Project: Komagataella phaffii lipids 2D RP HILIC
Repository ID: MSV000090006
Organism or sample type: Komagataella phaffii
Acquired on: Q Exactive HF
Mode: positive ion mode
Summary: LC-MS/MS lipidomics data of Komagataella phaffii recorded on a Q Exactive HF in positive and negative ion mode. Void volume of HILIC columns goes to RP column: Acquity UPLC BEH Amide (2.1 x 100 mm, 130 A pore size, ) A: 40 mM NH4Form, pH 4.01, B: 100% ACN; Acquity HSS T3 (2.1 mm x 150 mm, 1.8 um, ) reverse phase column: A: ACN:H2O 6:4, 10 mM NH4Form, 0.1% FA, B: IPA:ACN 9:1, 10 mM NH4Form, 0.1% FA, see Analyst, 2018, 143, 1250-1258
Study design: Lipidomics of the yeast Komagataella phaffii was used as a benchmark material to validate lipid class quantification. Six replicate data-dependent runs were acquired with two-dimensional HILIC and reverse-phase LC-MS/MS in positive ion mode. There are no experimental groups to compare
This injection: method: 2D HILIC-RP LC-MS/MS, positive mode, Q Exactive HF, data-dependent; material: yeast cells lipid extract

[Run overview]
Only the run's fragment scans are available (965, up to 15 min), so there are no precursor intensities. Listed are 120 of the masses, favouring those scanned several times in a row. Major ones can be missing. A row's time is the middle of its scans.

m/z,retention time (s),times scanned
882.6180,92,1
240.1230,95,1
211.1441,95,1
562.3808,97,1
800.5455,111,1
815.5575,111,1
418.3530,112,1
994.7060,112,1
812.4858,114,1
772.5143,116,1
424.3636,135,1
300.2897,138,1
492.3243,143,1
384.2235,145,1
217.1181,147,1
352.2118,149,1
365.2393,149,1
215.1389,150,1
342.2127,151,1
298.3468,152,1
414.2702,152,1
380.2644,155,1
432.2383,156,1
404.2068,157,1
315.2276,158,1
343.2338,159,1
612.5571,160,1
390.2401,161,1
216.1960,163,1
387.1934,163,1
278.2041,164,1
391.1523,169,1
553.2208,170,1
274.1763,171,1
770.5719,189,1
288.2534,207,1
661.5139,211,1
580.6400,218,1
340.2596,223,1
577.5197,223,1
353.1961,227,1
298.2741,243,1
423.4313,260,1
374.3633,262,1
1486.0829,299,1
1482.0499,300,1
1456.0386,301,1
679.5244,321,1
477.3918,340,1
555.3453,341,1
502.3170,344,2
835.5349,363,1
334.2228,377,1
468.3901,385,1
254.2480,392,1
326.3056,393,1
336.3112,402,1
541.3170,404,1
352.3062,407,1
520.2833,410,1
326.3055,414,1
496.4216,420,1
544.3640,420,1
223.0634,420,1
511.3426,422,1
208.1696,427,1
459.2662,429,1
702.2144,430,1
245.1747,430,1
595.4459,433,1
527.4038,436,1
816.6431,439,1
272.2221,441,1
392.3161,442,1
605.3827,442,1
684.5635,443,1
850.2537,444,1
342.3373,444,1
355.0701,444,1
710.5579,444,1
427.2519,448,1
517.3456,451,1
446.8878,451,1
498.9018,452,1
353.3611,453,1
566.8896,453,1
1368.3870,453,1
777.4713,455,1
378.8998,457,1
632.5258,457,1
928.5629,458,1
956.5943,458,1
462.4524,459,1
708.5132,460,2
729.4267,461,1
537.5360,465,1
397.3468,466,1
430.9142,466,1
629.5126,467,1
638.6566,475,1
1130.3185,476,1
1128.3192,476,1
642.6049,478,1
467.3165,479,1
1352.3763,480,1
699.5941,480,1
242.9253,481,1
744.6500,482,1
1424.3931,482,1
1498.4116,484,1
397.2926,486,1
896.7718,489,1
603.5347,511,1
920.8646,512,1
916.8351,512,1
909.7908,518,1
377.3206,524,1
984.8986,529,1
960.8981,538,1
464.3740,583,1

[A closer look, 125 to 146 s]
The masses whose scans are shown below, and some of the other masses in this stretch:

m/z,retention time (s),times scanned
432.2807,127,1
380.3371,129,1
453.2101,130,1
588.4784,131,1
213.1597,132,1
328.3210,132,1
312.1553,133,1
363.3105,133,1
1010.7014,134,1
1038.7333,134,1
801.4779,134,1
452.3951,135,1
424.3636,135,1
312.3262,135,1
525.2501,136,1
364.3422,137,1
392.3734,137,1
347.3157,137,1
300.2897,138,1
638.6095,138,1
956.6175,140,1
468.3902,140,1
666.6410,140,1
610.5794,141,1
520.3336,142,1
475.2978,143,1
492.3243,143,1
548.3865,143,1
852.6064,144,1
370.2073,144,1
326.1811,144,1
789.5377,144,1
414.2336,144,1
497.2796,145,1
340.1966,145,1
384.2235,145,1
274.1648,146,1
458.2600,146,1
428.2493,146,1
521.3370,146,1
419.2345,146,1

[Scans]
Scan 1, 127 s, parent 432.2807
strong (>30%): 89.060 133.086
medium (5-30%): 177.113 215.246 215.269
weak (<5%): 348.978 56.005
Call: [M+NH4]+ of C18H38O10, probably Nonaethylene glycol, OCCOCCOCCOCCOCCOCCOCCOCCOCCO. (p = 0.86). Class: Organooxygen compounds.
Possible structures for C18H38O10 [M+NH4]+ (probability): Nonaethylene glycol, OCCOCCOCCOCCOCCOCCOCCOCCOCCO, p=0.86 | none of these, p=0.14
Annotated peaks: m/z 177.113 C8H17O4+ from *CCOCCOCCOCCO | m/z 133.086 C6H13O3+ from *CCOCCOCCO | m/z 89.060 C4H9O2+ from *CCOCCO

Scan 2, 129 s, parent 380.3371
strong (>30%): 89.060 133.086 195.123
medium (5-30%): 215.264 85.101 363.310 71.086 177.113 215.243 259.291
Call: [M+NH4]+ of C20H42O5; probably 3,6,9,12-Tetraoxatetracosan-1-ol, CCCCCCCCCCCCOCCOCCOCCOCCO or a near isomer. (p = 0.77). Class: Organooxygen compounds.
Annotated peaks: m/z 363.310 C20H43O5+ (NH3 lost) | m/z 195.123 C8H19O5+ | m/z 85.101 C6H13+ | m/z 71.086 C5H11+

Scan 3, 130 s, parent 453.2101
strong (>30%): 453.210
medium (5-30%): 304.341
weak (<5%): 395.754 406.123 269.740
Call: Elutes with scan 1, and together they fit one molecule, C18H38O10, as [M+NH4]+ there and [M+K]+ here. So this ion is probably C18H38KO10+.

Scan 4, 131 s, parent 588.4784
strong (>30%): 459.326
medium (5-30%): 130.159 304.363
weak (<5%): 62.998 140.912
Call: Ranked ion formulas (unconfirmed): C40H62NO2+, score 0.81. If C40H62NO2+: peaks explained: 459.326 C32H43O2+, 130.159 C8H20N+. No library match.

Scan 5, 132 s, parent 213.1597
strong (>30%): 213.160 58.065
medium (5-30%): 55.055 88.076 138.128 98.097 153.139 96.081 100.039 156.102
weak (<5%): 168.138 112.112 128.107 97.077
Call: Ion formula probably C11H21N2O2+. (p = 0.89).
Possible structures for C11H20N2O2 [M+H]+ (probability): [(2,2,6,6-tetramethylpiperidin-4-ylidene)amino] acetate, CC(=O)ON=C1CC(C)(C)NC(C)(C)C1, p=0.29 | none of these, p=0.71
Annotated peaks: m/z 213.160 C11H21N2O2+ precursor | m/z 168.138 C10H18NO+ (CH3NO lost) | m/z 156.102 C8H14NO2+ (C3H7N lost) | m/z 153.139 C9H17N2+ (C2H4O2 lost) | m/z 138.128 C9H16N+ (C2H5NO2 lost) | m/z 128.107 C7H14NO+ (C4H7NO lost) | m/z 112.112 C7H14N+ | m/z 100.039 C4H6NO2+ | m/z 98.097 C6H12N+ | m/z 97.077 C5H9N2+ | m/z 96.081 C6H10N+ | m/z 88.076 C4H10NO+ | m/z 58.065 C3H8N+ | m/z 55.055 C4H7+

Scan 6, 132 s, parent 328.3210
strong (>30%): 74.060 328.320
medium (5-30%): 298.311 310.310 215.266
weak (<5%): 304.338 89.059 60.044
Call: Ion formula C20H42NO2+; adduct and structure open. (p = 1.00).
Annotated peaks: m/z 328.320 C20H42NO2+ precursor | m/z 310.310 C20H40NO+ (H2O lost) | m/z 298.311 C19H40NO+ (CH2O lost) | m/z 74.060 C3H8NO+

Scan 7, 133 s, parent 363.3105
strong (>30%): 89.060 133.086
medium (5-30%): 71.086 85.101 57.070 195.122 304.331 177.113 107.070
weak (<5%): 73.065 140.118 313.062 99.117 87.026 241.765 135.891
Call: Elutes with scan 2, and the two masses fit one molecule, C20H42O5, as [M+NH4]+ there and [M+H]+ here. [M+H]+ of C20H42O5. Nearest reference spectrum 3,6,9,12-Tetraoxatetracosan-1-ol, CCCCCCCCCCCCOCCOCCOCCOCCO; the fit is partial, so an isomer is as likely. The spectrum does not place double bonds or branches.
Annotated peaks: m/z 195.122 C8H19O5+ | m/z 107.070 C4H11O3+ | m/z 99.117 C7H15+ | m/z 85.101 C6H13+ | m/z 73.065 C4H9O+ | m/z 71.086 C5H11+ | m/z 57.070 C4H9+

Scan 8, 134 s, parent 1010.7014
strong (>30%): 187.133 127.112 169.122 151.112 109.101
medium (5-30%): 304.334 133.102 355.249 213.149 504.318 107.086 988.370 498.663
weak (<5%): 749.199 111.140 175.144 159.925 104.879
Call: Low-mass fragments fit 169.122 C10H17O2+, 151.112 C10H15O+, 133.102 C10H13+, 127.112 C8H15O+, 109.101 C8H13+, 107.086 C8H11+. No confident formula. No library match.

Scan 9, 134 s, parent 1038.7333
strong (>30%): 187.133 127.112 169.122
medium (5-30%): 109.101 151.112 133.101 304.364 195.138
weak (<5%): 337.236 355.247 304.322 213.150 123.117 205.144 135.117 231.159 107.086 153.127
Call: Low-mass fragments fit 169.122 C10H17O2+, 151.112 C10H15O+, 133.101 C10H13+, 127.112 C8H15O+, 109.101 C8H13+. No confident formula. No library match.

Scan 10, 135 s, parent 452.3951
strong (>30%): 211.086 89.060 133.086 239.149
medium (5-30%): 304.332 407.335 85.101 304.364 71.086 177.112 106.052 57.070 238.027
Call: C24H54NO6+; most likely C24H50O6 as [M+NH4]+. No structure assigned. (p = 0.90). Class: Organooxygen compounds.
Annotated peaks: m/z 239.149 C10H23O6+ | m/z 85.101 C6H13+ | m/z 71.086 C5H11+ | m/z 57.070 C4H9+

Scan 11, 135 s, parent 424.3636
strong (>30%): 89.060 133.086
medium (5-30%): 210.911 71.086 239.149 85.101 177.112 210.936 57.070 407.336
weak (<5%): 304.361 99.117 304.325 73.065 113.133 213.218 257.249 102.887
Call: [M+NH4]+ of C22H46O6; probably Laureth-5, CCCCCCCCCCCCOCCOCCOCCOCCOCCO or a near isomer. (p = 0.78). Class: Organooxygen compounds.
Annotated peaks: m/z 407.336 C22H47O6+ (NH3 lost) | m/z 239.149 C10H23O6+ | m/z 99.117 C7H15+ | m/z 85.101 C6H13+ | m/z 71.086 C5H11+ | m/z 57.070 C4H9+

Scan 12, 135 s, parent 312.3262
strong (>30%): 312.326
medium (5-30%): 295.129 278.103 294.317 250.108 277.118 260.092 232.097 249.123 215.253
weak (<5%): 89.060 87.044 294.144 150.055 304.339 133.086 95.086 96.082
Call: Losses from the precursor: H2O to 294.317. Low-mass fragments fit 96.082 C6H10N+, 95.086 C7H11+, 89.060 C4H9O2+, 87.044 C4H7O2+. Possible markers: 89.060 (polyethylene glycol unit). No confident formula. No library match.

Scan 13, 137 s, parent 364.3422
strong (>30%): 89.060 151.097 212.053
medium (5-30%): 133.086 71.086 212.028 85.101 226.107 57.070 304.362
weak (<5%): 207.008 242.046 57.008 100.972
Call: C20H46NO4+; most likely C20H42O4 as [M+NH4]+. No structure assigned. (p = 0.93).
Possible structures for C20H42O4 [M+NH4]+ (probability): 2-[2-(2-tetradecoxyethoxy)ethoxy]ethanol, CCCCCCCCCCCCCCOCCOCCOCCO, p=0.59 | none of these, p=0.41
Annotated peaks: m/z 151.097 C6H15O4+ | m/z 85.101 C6H13+ | m/z 71.086 C5H11+ | m/z 57.070 C4H9+

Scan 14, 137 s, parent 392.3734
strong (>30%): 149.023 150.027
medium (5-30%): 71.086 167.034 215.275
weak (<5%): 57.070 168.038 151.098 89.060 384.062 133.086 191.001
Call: Ion formula probably C22H50NO4+. The call may need more than this one scan.

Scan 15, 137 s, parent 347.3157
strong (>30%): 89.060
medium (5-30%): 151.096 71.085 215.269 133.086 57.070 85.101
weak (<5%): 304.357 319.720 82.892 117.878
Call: Appears at about the same time as scan 13, and together they fit one molecule, C20H42O4, as [M+NH4]+ there and [M+H]+ here. That would make the ion C20H43O4+.
Possible structures for C20H42O4 [M+H]+ (probability): 2-[2-(2-tetradecoxyethoxy)ethoxy]ethanol, CCCCCCCCCCCCCCOCCOCCOCCO, p=0.54 | none of these, p=0.46
Annotated peaks: m/z 151.096 C6H15O4+ | m/z 85.101 C6H13+ | m/z 71.085 C5H11+ | m/z 57.070 C4H9+

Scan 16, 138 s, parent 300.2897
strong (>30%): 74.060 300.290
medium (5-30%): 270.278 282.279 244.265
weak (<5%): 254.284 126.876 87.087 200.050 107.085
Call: C18H38NO2+; most likely C18H37NO2 as [M+H]+. No structure assigned. (p = 0.70).
Annotated peaks: m/z 300.290 C18H38NO2+ precursor | m/z 282.279 C18H36NO+ (H2O lost) | m/z 270.278 C17H36NO+ (CH2O lost) | m/z 254.284 C17H36N+ (CH2O2 lost) | m/z 244.265 C15H34NO+ (C3H4O lost) | m/z 74.060 C3H8NO+

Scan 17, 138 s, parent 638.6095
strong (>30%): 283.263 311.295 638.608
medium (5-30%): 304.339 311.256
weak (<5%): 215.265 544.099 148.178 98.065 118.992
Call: Ion formula probably C40H80NO4+. (p = 0.74).
Annotated peaks: m/z 638.608 C40H80NO4+ precursor | m/z 311.295 C20H39O2+ | m/z 283.263 C18H35O2+

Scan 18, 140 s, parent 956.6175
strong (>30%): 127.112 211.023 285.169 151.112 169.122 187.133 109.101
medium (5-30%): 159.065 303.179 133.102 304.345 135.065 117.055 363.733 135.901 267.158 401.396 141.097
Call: Low-mass fragments fit 169.122 C10H17O2+, 151.112 C10H15O+, 135.065 C5H11O4+, 133.102 C10H13+, 127.112 C8H15O+, 117.055 C5H9O3+, 109.101 C8H13+. No confident formula. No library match.

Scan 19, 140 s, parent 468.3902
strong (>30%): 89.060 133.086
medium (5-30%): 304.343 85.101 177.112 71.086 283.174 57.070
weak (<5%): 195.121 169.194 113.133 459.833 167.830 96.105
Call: Tentatively Hexaethylene glycol monododecyl ether, CCCCCCCCCCCCOCCOCCOCCOCCOCCOCCO or a related isomer (C24H50O7, [M+NH4]+). (p = 0.54). Class: Organooxygen compounds.
Annotated peaks: m/z 85.101 C6H13+ | m/z 71.086 C5H11+ | m/z 57.070 C4H9+

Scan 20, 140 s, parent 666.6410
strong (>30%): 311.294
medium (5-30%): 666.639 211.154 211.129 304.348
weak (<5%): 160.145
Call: Ion formula C42H84NO4+; adduct and structure open. (p = 0.91). Class: Fatty Acyls.
Possible structures for C42H84NO4 [M]+ (probability): dimethylbis[2-(octadecanoyloxy)ethyl]azanium, CCCCCCCCCCCCCCCCCC(=O)OCC[N+](C)(C)CCOC(=O)CCCCCCCCCCCCCCCCC, p=0.37 | none of these, p=0.63
Annotated peaks: m/z 666.639 C42H84NO4+ precursor | m/z 311.294 C20H39O2+

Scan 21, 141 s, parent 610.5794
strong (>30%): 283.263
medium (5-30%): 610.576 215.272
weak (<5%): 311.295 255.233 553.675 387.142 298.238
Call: Ion formula probably C38H76NO4+. (p = 0.82).
Possible structures for C38H76NO4 [M]+ (probability): bis(2-hexadecanoyloxyethyl)-dimethylazanium, CCCCCCCCCCCCCCCC(=O)OCC[N+](C)(C)CCOC(=O)CCCCCCCCCCCCCCC, p=0.36 | none of these, p=0.64
Annotated peaks: m/z 610.576 C38H76NO4+ precursor | m/z 311.295 C20H39O2+ | m/z 283.263 C18H35O2+

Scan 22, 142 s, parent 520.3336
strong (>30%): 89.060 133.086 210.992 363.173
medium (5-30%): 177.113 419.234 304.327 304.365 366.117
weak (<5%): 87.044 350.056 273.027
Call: [M+NH4]+ of C22H46O12, probably undecaethylene glycol, OCCOCCOCCOCCOCCOCCOCCOCCOCCOCCOCCO. (p = 0.84). Class: Organooxygen compounds.
Possible structures for C22H46O12 [M+NH4]+ (probability): undecaethylene glycol, OCCOCCOCCOCCOCCOCCOCCOCCOCCOCCOCCO, p=0.84 | none of these, p=0.16
Annotated peaks: m/z 177.113 C8H17O4+ from *CCOCCOCCOCCO | m/z 133.086 C6H13O3+ from *CCOCCOCCO | m/z 89.060 C4H9O2+ from *CCOCCO | m/z 87.044 C4H7O2+

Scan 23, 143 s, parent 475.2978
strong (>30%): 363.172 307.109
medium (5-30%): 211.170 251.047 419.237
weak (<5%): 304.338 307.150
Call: Tentatively bis(2,4-ditert-butylphenyl) hydrogen phosphate, CC(C)(C)c1ccc(OP(=O)(O)Oc2ccc(C(C)(C)C)cc2C(C)(C)C)c(C(C)(C)C)c1 (C28H43O4P, [M+H]+). (p = 0.58). Class: Organic phosphoric acids and derivatives.
Possible structures for C28H43O4P [M+H]+ (probability): bis(2,4-ditert-butylphenyl) hydrogen phosphate, CC(C)(C)c1ccc(OP(=O)(O)Oc2ccc(C(C)(C)C)cc2C(C)(C)C)c(C(C)(C)C)c1, p=0.58 | none of these, p=0.42
Annotated peaks: m/z 419.237 C24H36O4P+ (C4H8 lost) | m/z 363.172 C20H28O4P+ | m/z 307.109 C16H20O4P+ | m/z 251.047 C12H12O4P+

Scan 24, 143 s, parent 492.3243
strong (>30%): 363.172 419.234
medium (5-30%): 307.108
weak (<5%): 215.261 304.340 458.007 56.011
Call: Appears at about the same time as scan 23, and together they fit one molecule, C28H43O4P, as [M+H]+ there and [M+NH4]+ here. So this ion is probably C28H47NO4P+.
Possible structures for C28H43O4P [M+NH4]+ (probability): bis(2,4-ditert-butylphenyl) hydrogen phosphate, CC(C)(C)c1ccc(OP(=O)(O)Oc2ccc(C(C)(C)C)cc2C(C)(C)C)c(C(C)(C)C)c1, p=0.44 | none of these, p=0.56
Annotated peaks: m/z 419.234 C24H36O4P+ (C4H11N lost) | m/z 363.172 C20H28O4P+ | m/z 307.108 C16H20O4P+

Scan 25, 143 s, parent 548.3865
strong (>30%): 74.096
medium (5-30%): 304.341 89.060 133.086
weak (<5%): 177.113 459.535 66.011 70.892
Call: Low-mass fragments fit 133.086 C6H13O3+, 89.060 C4H9O2+, 74.096 C4H12N+. Ranked ion formulas (unconfirmed): C32H55NO4P+, score 0.23. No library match.

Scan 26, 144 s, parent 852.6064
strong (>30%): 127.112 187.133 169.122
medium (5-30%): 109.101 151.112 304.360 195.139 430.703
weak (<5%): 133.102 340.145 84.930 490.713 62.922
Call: Low-mass fragments fit 169.122 C10H17O2+, 127.112 C8H15O+, 109.101 C8H13+. No confident formula. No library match.

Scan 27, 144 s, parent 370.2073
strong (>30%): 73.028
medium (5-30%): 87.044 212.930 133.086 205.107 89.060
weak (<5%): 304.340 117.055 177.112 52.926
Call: C15H32NO9+; most likely C15H28O9 as [M+NH4]+. No structure assigned. (p = 0.77).
Annotated peaks: m/z 205.107 C9H17O5+ | m/z 133.086 C6H13O3+ | m/z 117.055 C5H9O3+ | m/z 89.060 C4H9O2+ | m/z 87.044 C4H7O2+ | m/z 73.028 C3H5O2+

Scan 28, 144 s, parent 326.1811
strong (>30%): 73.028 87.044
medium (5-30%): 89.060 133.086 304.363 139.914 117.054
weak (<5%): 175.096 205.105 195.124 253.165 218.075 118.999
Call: Ion formula probably C13H28NO8+. (p = 0.64). Class: Carboxylic acids and derivatives.
Possible structures for C13H24O8 [M+NH4]+ (probability): O=CCOCCOCCOCCOCCOCCOC=O (in silico), p=0.10 | none of these, p=0.90
Annotated peaks: m/z 175.096 C8H15O4+ | m/z 133.086 C6H13O3+ | m/z 117.054 C5H9O3+ | m/z 89.060 C4H9O2+ | m/z 87.044 C4H7O2+ | m/z 73.028 C3H5O2+

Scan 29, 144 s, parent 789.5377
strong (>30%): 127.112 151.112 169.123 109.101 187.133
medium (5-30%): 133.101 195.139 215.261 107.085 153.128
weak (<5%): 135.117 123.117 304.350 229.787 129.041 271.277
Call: Low-mass fragments fit 169.123 C10H17O2+, 153.128 C10H17O+, 151.112 C10H15O+, 133.101 C10H13+, 127.112 C8H15O+, 109.101 C8H13+, 107.085 C8H11+. No confident formula. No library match.

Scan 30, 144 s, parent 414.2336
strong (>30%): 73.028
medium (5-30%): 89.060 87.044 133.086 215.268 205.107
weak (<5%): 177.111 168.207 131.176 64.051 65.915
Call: C17H36NO10+; most likely C17H32O10 as [M+NH4]+. No structure assigned. (p = 0.95). Class: Carboxylic acids and derivatives.
Annotated peaks: m/z 205.107 C9H17O5+ | m/z 133.086 C6H13O3+ | m/z 89.060 C4H9O2+ | m/z 87.044 C4H7O2+ | m/z 73.028 C3H5O2+

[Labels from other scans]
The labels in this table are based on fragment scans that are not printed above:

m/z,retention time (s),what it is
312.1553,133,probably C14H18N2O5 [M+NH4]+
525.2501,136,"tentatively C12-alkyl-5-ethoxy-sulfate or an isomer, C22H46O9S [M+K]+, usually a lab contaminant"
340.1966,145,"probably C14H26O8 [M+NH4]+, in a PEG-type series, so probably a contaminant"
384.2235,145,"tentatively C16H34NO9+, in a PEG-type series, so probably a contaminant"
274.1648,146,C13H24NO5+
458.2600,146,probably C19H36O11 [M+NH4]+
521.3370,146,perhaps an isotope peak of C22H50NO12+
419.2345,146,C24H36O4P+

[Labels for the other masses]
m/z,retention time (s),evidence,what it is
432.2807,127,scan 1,"likely Nonaethylene glycol, C18H38O10 [M+NH4]+, usually a lab contaminant"
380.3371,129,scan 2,"likely 3,6,9,12-Tetraoxatetracosan-1-ol or an isomer, C20H42O5 [M+NH4]+, usually a lab contaminant"
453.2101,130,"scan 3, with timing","probably [M+K]+ of the molecule that gives 432.2807 (likely Nonaethylene glycol), usually a lab contaminant"
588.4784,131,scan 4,unassigned
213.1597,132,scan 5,tentatively C11H21N2O2+
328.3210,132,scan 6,C20H42NO2+
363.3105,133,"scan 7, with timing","probably [M+H]+ of the molecule that gives 380.3371 (likely 3,6,9,12-Tetraoxatetracosan-1-ol or an isomer), usually a lab contaminant"
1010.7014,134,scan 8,unassigned
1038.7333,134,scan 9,unassigned
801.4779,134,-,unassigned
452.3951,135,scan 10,probably C24H50O6 [M+NH4]+
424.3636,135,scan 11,"likely Laureth-5 or an isomer, C22H46O6 [M+NH4]+, usually a lab contaminant"
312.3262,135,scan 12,unassigned
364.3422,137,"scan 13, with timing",probably [M+NH4]+ of the molecule that gives 347.3157 (C20H42O4)
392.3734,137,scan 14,tentatively C22H50NO4+
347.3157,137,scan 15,probably C20H42O4 [M+H]+
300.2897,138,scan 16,probably C18H37NO2 [M+H]+
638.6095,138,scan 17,tentatively C40H80NO4+
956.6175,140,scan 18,unassigned
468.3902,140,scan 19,"tentatively Hexaethylene glycol monododecyl ether or an isomer, C24H50O7 [M+NH4]+, usually a lab contaminant"
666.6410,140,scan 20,C42H84NO4+
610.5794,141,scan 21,tentatively C38H76NO4+
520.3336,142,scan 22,"likely undecaethylene glycol, C22H46O12 [M+NH4]+, usually a lab contaminant"
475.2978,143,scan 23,"tentatively bis(2,4-ditert-butylphenyl) hydrogen phosphate, C28H43O4P [M+H]+, usually a lab contaminant"
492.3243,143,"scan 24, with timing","probably [M+NH4]+ of the molecule that gives 475.2978 (C28H43O4P), usually a lab contaminant"
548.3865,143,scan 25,unassigned
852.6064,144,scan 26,unassigned
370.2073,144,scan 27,probably C15H28O9 [M+NH4]+
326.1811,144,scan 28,tentatively C13H28NO8+
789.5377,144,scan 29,unassigned
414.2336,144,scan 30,probably C17H32O10 [M+NH4]+
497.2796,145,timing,"probably [M+Na]+ of the molecule that gives 475.2978 (C28H43O4P), usually a lab contaminant"
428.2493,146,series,"probably an ethoxylated polymer, one of a series with steps of C2H4O"

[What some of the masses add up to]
- At 127 s, 2 masses probably come from one molecule, likely Nonaethylene glycol (C18H38O10), usually a lab contaminant: 432.2807 [M+NH4]+ and 453.2101 [M+K]+.
- At 129 s, 2 masses probably come from one molecule, likely 3,6,9,12-Tetraoxatetracosan-1-ol or an isomer (C20H42O5), usually a lab contaminant: 380.3371 [M+NH4]+ and 363.3105 [M+H]+.
- At 137 s, 2 masses probably come from one molecule, C20H42O4: 347.3157 [M+H]+ and 364.3422 [M+NH4]+.
- At 143 s, 3 masses probably come from one molecule, tentatively bis(2,4-ditert-butylphenyl) hydrogen phosphate (C28H43O4P), usually a lab contaminant: 475.2978 [M+H]+, 497.2796 [M+Na]+ and 492.3243 [M+NH4]+.